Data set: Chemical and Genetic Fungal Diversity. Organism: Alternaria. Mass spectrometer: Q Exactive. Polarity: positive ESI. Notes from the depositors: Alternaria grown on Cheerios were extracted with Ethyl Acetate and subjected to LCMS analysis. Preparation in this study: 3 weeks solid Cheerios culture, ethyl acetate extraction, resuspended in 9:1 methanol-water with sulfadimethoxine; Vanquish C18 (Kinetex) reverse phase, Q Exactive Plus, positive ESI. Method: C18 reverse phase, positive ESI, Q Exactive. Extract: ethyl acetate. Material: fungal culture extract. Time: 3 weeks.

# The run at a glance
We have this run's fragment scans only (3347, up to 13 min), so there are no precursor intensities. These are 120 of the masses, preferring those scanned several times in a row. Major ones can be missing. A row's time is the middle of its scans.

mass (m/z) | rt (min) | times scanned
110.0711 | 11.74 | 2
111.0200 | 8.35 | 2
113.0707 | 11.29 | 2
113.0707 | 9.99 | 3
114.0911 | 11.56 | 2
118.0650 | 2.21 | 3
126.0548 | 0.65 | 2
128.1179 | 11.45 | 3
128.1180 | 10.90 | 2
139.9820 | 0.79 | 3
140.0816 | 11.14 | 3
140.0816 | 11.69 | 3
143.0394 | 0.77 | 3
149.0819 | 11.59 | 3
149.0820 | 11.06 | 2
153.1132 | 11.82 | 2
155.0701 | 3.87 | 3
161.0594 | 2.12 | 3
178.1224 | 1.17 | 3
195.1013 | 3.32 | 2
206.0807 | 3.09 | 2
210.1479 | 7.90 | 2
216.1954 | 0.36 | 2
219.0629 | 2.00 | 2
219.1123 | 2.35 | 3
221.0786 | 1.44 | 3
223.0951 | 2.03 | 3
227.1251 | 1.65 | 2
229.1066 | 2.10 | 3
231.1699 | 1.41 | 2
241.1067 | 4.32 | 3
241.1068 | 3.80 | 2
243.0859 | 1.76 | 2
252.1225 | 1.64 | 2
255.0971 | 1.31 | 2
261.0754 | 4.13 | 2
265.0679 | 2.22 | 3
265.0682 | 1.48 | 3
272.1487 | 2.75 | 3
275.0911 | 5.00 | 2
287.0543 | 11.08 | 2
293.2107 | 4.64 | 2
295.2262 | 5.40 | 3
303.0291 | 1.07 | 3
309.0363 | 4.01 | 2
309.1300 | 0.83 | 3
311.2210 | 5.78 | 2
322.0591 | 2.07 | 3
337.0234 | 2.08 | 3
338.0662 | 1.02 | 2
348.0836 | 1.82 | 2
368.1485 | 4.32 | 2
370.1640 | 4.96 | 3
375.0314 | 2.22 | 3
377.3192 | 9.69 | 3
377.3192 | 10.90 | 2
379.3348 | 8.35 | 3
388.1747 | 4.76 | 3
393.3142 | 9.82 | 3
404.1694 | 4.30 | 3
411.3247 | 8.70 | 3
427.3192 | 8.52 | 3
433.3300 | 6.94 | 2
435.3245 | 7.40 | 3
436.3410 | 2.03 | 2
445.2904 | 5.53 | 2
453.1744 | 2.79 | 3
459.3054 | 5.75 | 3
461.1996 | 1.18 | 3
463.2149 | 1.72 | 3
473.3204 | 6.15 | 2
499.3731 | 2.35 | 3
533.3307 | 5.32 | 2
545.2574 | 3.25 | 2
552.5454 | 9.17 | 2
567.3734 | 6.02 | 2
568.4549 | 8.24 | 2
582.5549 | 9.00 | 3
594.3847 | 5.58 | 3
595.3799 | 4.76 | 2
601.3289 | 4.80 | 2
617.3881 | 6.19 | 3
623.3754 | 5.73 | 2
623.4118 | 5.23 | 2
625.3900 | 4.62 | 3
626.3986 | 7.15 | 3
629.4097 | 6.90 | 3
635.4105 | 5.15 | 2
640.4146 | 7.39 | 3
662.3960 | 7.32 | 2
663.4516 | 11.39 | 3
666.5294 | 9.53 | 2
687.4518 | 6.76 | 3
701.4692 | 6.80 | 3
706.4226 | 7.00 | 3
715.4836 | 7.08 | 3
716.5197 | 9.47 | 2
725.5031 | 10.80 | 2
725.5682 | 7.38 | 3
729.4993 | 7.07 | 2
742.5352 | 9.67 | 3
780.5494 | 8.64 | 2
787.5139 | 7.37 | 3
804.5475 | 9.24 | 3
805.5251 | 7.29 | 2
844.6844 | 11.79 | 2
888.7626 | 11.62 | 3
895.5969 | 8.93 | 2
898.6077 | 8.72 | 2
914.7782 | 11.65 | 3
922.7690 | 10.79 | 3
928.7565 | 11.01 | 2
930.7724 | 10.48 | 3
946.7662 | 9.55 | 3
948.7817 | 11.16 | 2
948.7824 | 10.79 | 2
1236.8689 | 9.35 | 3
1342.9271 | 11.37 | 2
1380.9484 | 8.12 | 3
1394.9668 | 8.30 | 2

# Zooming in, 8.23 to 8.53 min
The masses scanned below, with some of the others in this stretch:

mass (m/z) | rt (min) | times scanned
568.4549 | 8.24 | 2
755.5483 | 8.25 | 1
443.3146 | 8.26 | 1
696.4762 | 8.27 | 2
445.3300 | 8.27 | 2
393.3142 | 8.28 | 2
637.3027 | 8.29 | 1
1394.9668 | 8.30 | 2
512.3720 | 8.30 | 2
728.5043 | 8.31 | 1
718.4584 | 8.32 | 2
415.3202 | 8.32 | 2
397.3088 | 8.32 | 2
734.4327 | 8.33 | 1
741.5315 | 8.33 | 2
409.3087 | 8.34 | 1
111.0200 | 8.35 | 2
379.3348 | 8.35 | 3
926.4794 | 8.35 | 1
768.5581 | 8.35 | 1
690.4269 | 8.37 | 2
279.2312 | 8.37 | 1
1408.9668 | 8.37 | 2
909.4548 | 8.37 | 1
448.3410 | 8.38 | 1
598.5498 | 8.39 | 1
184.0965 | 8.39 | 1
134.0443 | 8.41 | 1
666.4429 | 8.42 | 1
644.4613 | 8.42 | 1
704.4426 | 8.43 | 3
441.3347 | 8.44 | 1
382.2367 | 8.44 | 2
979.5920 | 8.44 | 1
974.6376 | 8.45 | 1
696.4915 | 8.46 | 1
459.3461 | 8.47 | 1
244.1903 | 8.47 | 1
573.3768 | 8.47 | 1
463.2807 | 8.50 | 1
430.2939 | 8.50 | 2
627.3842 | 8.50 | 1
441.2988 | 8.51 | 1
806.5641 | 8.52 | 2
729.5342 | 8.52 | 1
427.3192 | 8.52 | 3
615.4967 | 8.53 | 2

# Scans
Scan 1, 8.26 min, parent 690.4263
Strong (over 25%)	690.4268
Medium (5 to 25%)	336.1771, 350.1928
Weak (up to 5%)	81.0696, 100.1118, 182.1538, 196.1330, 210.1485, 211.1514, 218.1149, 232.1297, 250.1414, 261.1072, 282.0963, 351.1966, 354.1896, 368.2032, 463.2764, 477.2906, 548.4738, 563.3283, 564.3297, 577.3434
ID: C35H61N3NaO9+; most likely C35H61N3O9 as [M+Na]+. No structure assigned. (p = 0.91). Class: Peptidomimetics.
Peaks:
81.0696 C6H9+
100.1118 C6H14N+
182.1538 C11H20NO+
196.1330 C11H18NO2+
210.1485 C12H20NO2+
218.1149 C11H17NNaO2+
232.1297 C12H19NNaO2+
250.1414 C12H21NNaO3+
261.1072 C10H17N2O6+
282.0963 C13H16NO6+
354.1896 C18H28NO6+
463.2764 C23H40N2NaO6+
563.3283 C28H48N2NaO8+
577.3434 C29H50N2NaO8+
690.4268 C35H61N3NaO9+ precursor

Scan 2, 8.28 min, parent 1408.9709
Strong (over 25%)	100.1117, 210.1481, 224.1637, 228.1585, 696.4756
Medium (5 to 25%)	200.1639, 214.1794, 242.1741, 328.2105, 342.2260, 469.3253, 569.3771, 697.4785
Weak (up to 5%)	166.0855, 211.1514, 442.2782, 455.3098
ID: C74H134N7O18+; most likely C37H65N3O9 as [2M+NH4]+. No structure assigned. (p = 0.89). Class: Peptidomimetics. This ion alone may not settle the call.
Peaks:
100.1117 C6H14N+
200.1639 C11H22NO2+
210.1481 C12H20NO2+
214.1794 C12H24NO2+
224.1637 C13H22NO2+
228.1585 C12H22NO3+
242.1741 C13H24NO3+
328.2105 C17H30NO5+
342.2260 C18H32NO5+
469.3253 C25H45N2O6+

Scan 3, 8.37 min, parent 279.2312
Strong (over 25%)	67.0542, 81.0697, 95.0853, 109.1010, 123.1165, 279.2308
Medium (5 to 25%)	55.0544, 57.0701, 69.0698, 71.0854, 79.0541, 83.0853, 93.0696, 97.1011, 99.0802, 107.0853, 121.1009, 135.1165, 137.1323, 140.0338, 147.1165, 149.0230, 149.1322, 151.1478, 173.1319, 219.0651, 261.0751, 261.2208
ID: Composition C18H31O2+; not identified further. (p = 1.00).
Peaks:
55.0544 C4H7+
57.0701 C4H9+
67.0542 C5H7+
69.0698 C5H9+
71.0854 C5H11+
79.0541 C6H7+
81.0697 C6H9+
83.0853 C6H11+
93.0696 C7H9+
95.0853 C7H11+
97.1011 C7H13+
99.0802 C6H11O+
107.0853 C8H11+
109.1010 C8H13+
121.1009 C9H13+
123.1165 C9H15+
135.1165 C10H15+
137.1323 C10H17+
147.1165 C11H15+
149.1322 C11H17+
151.1478 C11H19+
261.2208 C18H29O+ loss of H2O
279.2308 C18H31O2+ precursor

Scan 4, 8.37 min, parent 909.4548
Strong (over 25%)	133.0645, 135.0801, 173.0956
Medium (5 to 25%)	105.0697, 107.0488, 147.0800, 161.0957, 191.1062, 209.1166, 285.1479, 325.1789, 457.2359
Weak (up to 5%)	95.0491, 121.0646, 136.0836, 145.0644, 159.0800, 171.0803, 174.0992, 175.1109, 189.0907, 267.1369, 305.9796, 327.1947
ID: Tentatively CC(C)(c1ccc(OCC(O)COc2ccc(C(C)(C)c3ccc(OCC4CO4)cc3)cc2)cc1)c1ccc(OCC(O)COc2ccc(C(C)(C)c3ccc(OCC4CO4)cc3)cc2)cc1 (C57H64O10, [M+H]+). (p = 0.56).
Peaks:
105.0697 C8H9+
107.0488 C7H7O+
133.0645 C9H9O+
135.0801 C9H11O+
147.0800 C10H11O+
161.0957 C11H13O+
173.0956 C12H13O+
191.1062 C12H15O2+
209.1166 C12H17O3+
267.1369 C18H19O2+
285.1479 C18H21O3+
325.1789 C21H25O3+
457.2359 C30H33O4+
Chance of each structure for C57H64O10 [M+H]+:
CC(C)(c1ccc(OCC(O)COc2ccc(C(C)(C)c3ccc(OCC4CO4)cc3)cc2)cc1)c1ccc(OCC(O)COc2ccc(C(C)(C)c3ccc(OCC4CO4)cc3)cc2)cc1: 56%
something else: 44%

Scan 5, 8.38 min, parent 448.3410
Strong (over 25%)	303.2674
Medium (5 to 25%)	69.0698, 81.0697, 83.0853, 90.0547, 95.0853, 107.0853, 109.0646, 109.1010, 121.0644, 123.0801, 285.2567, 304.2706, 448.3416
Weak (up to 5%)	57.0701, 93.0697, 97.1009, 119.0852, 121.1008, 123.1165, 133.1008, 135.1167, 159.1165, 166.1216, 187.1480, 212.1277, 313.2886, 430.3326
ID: Composition C27H46NO4+; not identified further. (p = 0.99).
Peaks:
57.0701 C4H9+
69.0698 C5H9+
81.0697 C6H9+
83.0853 C6H11+
90.0547 C3H8NO2+
95.0853 C7H11+
97.1009 C7H13+
107.0853 C8H11+
109.0646 C7H9O+
109.1010 C8H13+
119.0852 C9H11+
121.0644 C8H9O+
121.1008 C9H13+
123.0801 C8H11O+
133.1008 C10H13+
159.1165 C12H15+
285.2567 C21H33+
303.2674 C21H35O+
430.3326 C27H44NO3+ loss of H2O
448.3416 C27H46NO4+ precursor

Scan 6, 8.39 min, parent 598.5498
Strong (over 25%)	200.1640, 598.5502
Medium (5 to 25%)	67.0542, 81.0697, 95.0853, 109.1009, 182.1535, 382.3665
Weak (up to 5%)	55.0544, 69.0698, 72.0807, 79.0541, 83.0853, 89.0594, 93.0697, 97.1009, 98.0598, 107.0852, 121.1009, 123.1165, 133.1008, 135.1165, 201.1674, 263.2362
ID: Tentative formulas, best first: C35H72N3O4+, score 0.15. By mass alone: 109.1009 C8H13+, 95.0853 C7H11+, 81.0697 C6H9+, 67.0542 C5H7+.

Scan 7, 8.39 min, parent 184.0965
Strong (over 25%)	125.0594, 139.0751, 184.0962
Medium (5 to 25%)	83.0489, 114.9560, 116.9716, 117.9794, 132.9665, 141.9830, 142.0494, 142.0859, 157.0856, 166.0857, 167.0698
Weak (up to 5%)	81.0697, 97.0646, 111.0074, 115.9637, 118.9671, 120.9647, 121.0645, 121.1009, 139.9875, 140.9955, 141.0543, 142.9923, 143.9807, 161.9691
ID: Composition C9H14NO3+; not identified further. (p = 0.99).
Peaks:
81.0697 C6H9+
83.0489 C5H7O+
97.0646 C6H9O+ loss of C3H5NO2
111.0074 C5H3O3+ loss of C4H11N
121.0645 C8H9O+ loss of CH5NO2
125.0594 C7H9O2+ loss of C2H5NO
139.0751 C8H11O2+ loss of CH3NO
141.0543 C7H9O3+ loss of C2H5N
142.0494 C6H8NO3+ loss of C3H6
142.0859 C7H12NO2+ loss of C2H2O
157.0856 C8H13O3+ loss of HCN
166.0857 C9H12NO2+ loss of H2O
167.0698 C9H11O3+ loss of NH3
184.0962 C9H14NO3+ precursor
Chance of each structure for C9H13NO3 [M+H]+:
3-Aipta, CC(=O)C1=C(O)C(C(C)C)NC1=O: 10%
something else: 90%

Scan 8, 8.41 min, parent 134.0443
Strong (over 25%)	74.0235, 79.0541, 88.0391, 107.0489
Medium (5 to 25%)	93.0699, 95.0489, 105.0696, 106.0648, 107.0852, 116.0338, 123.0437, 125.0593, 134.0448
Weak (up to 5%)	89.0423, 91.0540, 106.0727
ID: Tentatively Aspartic acid, NC(CC(=O)O)C(=O)O (C4H7NO4, [M+H]+). (p = 0.56). Class: Carboxylic acids and derivatives.
Peaks:
74.0235 C2H4NO2+ loss of C2H4O2
88.0391 C3H6NO2+ loss of CH2O2
116.0338 C4H6NO3+ loss of H2O
134.0448 C4H8NO4+ precursor
Chance of each structure for C4H7NO4 [M+H]+:
Aspartic acid, NC(CC(=O)O)C(=O)O: 56%
2-acetyloxy-2-aminoacetic acid, CC(=O)OC(N)C(=O)O: 3%
something else: 41%

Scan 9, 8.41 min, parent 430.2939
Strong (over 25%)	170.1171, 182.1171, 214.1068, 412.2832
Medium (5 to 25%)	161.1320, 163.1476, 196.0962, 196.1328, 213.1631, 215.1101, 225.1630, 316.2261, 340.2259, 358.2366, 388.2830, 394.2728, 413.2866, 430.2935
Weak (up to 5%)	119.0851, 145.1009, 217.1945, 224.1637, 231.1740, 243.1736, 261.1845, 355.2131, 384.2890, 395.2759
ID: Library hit: CCC(C)c1c(O)c(C(=O)C2C3C(C)CC(C)CC3C=CC2C2(C)OC2C)c(O)n1C; C26H39NO4; [M+H]+. No standard was run, so an isomer is possible.
Peaks:
119.0851 C9H11+
145.1009 C11H13+
161.1320 C12H17+
163.1476 C12H19+
170.1171 C9H16NO2+ (piece *c1c(O)c(C(C)CC)n(C)c1O)
182.1171 C10H16NO2+
196.0962 C10H14NO3+ (piece *C(=O)c1c(O)c(C(C)CC)n(C)c1O)
196.1328 C11H18NO2+
213.1631 C16H21+
214.1068 C10H16NO4+
217.1945 C16H25+
224.1637 C13H22NO2+
225.1630 C17H21+
231.1740 C16H23O+
243.1736 C17H23O+
261.1845 C17H25O2+ (piece *C(=O)C1C2C(C)CC(C)CC2C=CC1C1(C)OC1C)
316.2261 C20H30NO2+
340.2259 C22H30NO2+ loss of C4H10O2
358.2366 C22H32NO3+ (piece *C1C=CC2CC(C)CC(C)C2C1C(=O)c1c(O)c(C(C)CC)n(C)c1O)
384.2890 C25H38NO2+ loss of CH2O2
388.2830 C24H38NO3+ loss of C2H2O
394.2728 C26H36NO2+ loss of 2 H2O
412.2832 C26H38NO3+ loss of H2O
430.2935 C26H40NO4+ precursor

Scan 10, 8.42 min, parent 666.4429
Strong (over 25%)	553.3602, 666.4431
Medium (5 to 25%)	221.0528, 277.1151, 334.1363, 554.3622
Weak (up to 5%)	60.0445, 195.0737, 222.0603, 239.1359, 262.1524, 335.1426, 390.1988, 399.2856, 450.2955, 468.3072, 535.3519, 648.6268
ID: C37H61N3NaO6+; most likely C37H61N3O6 as [M+Na]+. No structure assigned. This ion alone may not settle the call. (p = 0.77).
Peaks:
221.0528 C8H10N2NaO4+
277.1151 C12H18N2NaO4+
334.1363 C14H21N3NaO5+
390.1988 C18H29N3NaO5+
666.4431 C37H61N3NaO6+ precursor

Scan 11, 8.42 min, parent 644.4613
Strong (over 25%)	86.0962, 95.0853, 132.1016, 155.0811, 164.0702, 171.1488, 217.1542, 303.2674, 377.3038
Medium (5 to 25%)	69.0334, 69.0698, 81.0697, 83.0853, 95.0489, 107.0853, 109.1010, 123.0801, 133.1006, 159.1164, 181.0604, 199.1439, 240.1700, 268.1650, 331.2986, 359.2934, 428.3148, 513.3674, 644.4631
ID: Elutes with scan 10, and together they fit one molecule, C37H61N3O6, as [M+Na]+ there and [M+H]+ here. That would make the ion C37H62N3O6+.
Peaks:
69.0334 C4H5O+
69.0698 C5H9+
81.0697 C6H9+
83.0853 C6H11+
86.0962 C5H12N+
95.0489 C6H7O+
95.0853 C7H11+
107.0853 C8H11+
109.1010 C8H13+
123.0801 C8H11O+
132.1016 C6H14NO2+
133.1006 C10H13+
155.0811 C7H11N2O2+
159.1164 C12H15+
164.0702 C9H10NO2+
171.1488 C9H19N2O+
181.0604 C8H9N2O3+
199.1439 C10H19N2O2+
217.1542 C10H21N2O3+
240.1700 C12H22N3O2+
268.1650 C13H22N3O3+
303.2674 C21H35O+
331.2986 C23H39O+
359.2934 C24H39O2+
377.3038 C24H41O3+
428.3148 C27H42NO3+
513.3674 C31H49N2O4+
644.4631 C37H62N3O6+ precursor

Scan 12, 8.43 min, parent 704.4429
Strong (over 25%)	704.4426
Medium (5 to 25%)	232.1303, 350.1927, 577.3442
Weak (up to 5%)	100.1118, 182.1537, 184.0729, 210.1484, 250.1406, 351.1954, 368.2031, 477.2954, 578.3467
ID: [M+Na]+, C36H63N3O9, CCC(C)C1C(=O)OC(C(C)C)C(=O)N(C)C(C(C)CC)C(=O)OC(C(C)C)C(=O)N(C)C(C(C)CC)C(=O)OC(C(C)C)C(=O)N1C, Enniatin A [level 2] No standard was run, so an isomer is possible.
Peaks:
100.1118 C6H14N+
182.1537 C11H20NO+
210.1484 C12H20NO2+
232.1303 C12H19NNaO2+
250.1406 C12H21NNaO3+
477.2954 C26H41N2O6+
577.3442 C29H50N2NaO8+
704.4426 C36H63N3NaO9+ precursor

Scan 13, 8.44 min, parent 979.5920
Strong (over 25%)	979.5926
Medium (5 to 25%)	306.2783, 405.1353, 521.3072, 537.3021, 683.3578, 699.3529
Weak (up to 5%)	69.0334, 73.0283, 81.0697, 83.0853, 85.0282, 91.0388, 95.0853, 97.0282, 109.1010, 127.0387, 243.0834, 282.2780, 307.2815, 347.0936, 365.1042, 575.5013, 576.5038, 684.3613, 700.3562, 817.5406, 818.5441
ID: Precursor loses C6H10O5 to 817.5406. By mass alone: 127.0387 C6H7O3+, 109.1010 C8H13+, 97.0282 C5H5O2+, 95.0853 C7H11+, 91.0388 C3H7O3+, 85.0282 C4H5O2+, 83.0853 C6H11+, 81.0697 C6H9+, 73.0283 C3H5O2+, 69.0334 C4H5O+.

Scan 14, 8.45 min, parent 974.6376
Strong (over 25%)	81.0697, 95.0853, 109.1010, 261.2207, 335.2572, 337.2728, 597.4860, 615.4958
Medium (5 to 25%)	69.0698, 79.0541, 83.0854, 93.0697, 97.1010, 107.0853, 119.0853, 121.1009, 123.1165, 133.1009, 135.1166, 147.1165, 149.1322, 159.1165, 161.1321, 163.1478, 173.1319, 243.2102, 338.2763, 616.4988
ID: By mass alone: 173.1319 C13H17+, 163.1478 C12H19+, 161.1321 C12H17+, 159.1165 C12H15+, 149.1322 C11H17+, 147.1165 C11H15+, 135.1166 C10H15+, 133.1009 C10H13+, 123.1165 C9H15+, 121.1009 C9H13+, 119.0853 C9H11+, 109.1010 C8H13+, 107.0853 C8H11+, 97.1010 C7H13+, 95.0853 C7H11+, 93.0697 C7H9+, 83.0854 C6H11+, 81.0697 C6H9+, 79.0541 C6H7+, 69.0698 C5H9+.

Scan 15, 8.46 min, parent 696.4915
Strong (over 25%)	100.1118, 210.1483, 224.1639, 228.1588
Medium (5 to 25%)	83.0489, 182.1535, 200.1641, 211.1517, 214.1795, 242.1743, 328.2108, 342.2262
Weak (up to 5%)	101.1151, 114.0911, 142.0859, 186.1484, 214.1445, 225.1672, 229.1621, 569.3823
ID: Tentative composition C39H71NO7P+. This ion alone may not settle the call. (p = 0.64).
Peaks:
83.0489 C5H7O+
100.1118 C6H14N+
182.1535 C11H20NO+
200.1641 C11H22NO2+
210.1483 C12H20NO2+
214.1795 C12H24NO2+
224.1639 C13H22NO2+
228.1588 C12H22NO3+
242.1743 C13H24NO3+

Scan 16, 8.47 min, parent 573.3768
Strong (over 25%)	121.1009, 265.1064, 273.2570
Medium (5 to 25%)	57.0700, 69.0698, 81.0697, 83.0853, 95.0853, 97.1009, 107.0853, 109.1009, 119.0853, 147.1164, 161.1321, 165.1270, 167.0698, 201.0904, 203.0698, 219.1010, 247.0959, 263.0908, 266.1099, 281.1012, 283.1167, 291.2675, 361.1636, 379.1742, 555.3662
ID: Composition C34H53O7+; not identified further. (p = 0.91).
Peaks:
57.0700 C4H9+
69.0698 C5H9+
81.0697 C6H9+
83.0853 C6H11+
95.0853 C7H11+
97.1009 C7H13+
107.0853 C8H11+
109.1009 C8H13+
119.0853 C9H11+
121.1009 C9H13+
147.1164 C11H15+
161.1321 C12H17+
165.1270 C11H17O+
167.0698 C9H11O3+
201.0904 C13H13O2+
203.0698 C12H11O3+
219.1010 C13H15O3+
247.0959 C14H15O4+
263.0908 C14H15O5+
265.1064 C14H17O5+
273.2570 C20H33+
281.1012 C14H17O6+
283.1167 C14H19O6+
291.2675 C20H35O+
361.1636 C20H25O6+
379.1742 C20H27O7+
555.3662 C34H51O6+ loss of H2O

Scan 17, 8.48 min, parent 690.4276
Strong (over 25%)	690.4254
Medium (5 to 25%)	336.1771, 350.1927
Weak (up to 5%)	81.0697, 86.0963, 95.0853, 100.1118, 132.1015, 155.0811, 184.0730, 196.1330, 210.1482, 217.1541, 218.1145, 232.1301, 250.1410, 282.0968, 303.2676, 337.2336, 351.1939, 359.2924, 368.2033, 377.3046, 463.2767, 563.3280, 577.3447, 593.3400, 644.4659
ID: C35H61N3NaO9+; most likely C35H61N3O9 as [M+Na]+. No structure assigned. (p = 0.85). Class: Peptidomimetics.
Peaks:
81.0697 C6H9+
86.0963 C5H12N+
95.0853 C7H11+
100.1118 C6H14N+
132.1015 C6H14NO2+
155.0811 C7H11N2O2+
196.1330 C11H18NO2+
210.1482 C12H20NO2+
217.1541 C10H21N2O3+
218.1145 C11H17NNaO2+
232.1301 C12H19NNaO2+
250.1410 C12H21NNaO3+
282.0968 C13H16NO6+
303.2676 C21H35O+
377.3046 C24H41O3+
463.2767 C23H40N2NaO6+
563.3280 C28H48N2NaO8+
690.4254 C35H61N3NaO9+ precursor

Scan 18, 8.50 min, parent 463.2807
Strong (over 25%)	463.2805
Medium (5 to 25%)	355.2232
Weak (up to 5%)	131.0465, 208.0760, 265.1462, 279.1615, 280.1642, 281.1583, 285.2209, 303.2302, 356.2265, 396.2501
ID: C28H40NaO4+; most likely C28H40O4 as [M+Na]+. No structure assigned. (p = 0.72).
Peaks:
131.0465 C7H8NaO+
303.2302 C20H31O2+
355.2232 C21H32NaO3+
463.2805 C28H40NaO4+ precursor
Chance of each structure for C28H40O4 [M+Na]+:
Jiangxienone, CC(C)C(C)C=CC(C)C1CCC2C(=CC(=O)OC3(C)CCC=CC3=O)C(=O)CCC21C: 48%
something else: 52%

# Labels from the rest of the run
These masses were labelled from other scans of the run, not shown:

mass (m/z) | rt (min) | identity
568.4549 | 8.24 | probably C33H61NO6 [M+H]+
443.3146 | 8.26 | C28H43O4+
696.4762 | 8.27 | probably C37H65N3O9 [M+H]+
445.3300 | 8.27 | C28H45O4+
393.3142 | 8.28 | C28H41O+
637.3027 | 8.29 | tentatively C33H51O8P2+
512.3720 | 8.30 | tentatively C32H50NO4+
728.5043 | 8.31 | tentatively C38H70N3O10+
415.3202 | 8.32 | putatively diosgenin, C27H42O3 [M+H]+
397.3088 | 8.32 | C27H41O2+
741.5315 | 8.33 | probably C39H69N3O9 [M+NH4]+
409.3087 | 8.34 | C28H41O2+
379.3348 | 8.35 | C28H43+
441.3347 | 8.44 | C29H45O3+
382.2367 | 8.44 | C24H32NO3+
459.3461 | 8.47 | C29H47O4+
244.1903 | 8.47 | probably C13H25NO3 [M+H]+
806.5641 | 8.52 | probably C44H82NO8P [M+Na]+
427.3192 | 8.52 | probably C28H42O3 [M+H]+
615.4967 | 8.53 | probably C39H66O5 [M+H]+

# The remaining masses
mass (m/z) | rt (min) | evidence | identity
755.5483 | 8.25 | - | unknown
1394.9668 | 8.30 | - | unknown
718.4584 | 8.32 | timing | probably [M+Na]+ of the molecule that gives 696.4762 (C37H65N3O9)
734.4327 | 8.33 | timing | probably [M+K]+ of the molecule that gives 696.4762 (C37H65N3O9)
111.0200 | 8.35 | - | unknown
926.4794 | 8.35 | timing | probably [M+NH4]+ of the molecule that gives 909.4548 (C57H64O10), usually a lab contaminant
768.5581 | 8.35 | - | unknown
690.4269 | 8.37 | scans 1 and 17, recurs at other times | probably C35H61N3O9 [M+Na]+ (perhaps background, or a peak's tail)
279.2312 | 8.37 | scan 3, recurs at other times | C18H31O2+ (perhaps background, or a peak's tail)
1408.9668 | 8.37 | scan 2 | probably C37H65N3O9 [2M+NH4]+
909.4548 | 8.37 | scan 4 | tentatively CC(C)(c1ccc(OCC(O)COc2ccc(C(C)(C)c3ccc(OCC4CO4)cc3)cc2)cc1)c1ccc(OCC(O)COc2ccc(C(C)(C)c3ccc(OCC4CO4)cc3)cc2)cc1, C57H64O10 [M+H]+, usually a lab contaminant
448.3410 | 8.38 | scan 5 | C27H46NO4+
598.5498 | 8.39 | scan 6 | unknown
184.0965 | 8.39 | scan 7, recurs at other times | C9H14NO3+ (perhaps background, or a peak's tail)
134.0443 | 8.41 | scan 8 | tentatively Aspartic acid, C4H7NO4 [M+H]+
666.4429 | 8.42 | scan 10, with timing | probably [M+Na]+ of the molecule that gives 644.4613 (C37H61N3O6)
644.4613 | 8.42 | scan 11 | probably C37H61N3O6 [M+H]+
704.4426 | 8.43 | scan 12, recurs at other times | putatively Enniatin A or an isomer, C36H63N3O9 [M+Na]+ (perhaps background, or a peak's tail)
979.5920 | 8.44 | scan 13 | unknown
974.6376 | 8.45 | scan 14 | unknown
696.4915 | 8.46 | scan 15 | tentatively C39H71NO7P+
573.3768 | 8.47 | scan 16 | C34H53O7+
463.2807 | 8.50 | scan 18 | probably C28H40O4 [M+Na]+
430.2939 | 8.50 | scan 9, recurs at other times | putatively CCC(C)c1c(O)c(C(=O)C2C3C(C)CC(C)CC3C=CC2C2(C)OC2C)c(O)n1C, C26H39NO4 [M+H]+ (perhaps background, or a peak's tail)
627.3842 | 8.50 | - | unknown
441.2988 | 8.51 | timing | probably [M+H]+ of the molecule that gives 463.2807 (C28H40O4)
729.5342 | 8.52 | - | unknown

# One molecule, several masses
- At 8.27 min, 3 masses probably come from one molecule, C37H65N3O9: 696.4762 [M+H]+, 718.4584 [M+Na]+ and 734.4327 [M+K]+.
- At 8.37 min, 2 masses probably come from one molecule, tentatively CC(C)(c1ccc(OCC(O)COc2ccc(C(C)(C)c3ccc(OCC4CO4)cc3)cc2)cc1)c1ccc(OCC(O)COc2ccc(C(C)(C)c3ccc(OCC4CO4)cc3)cc2)cc1 (C57H64O10), usually a lab contaminant: 909.4548 [M+H]+ and 926.4794 [M+NH4]+.
- At 8.42 min, 2 masses probably come from one molecule, C37H61N3O6: 644.4613 [M+H]+ and 666.4429 [M+Na]+.
- At 8.50 min, 2 masses probably come from one molecule, C28H40O4: 463.2807 [M+Na]+ and 441.2988 [M+H]+.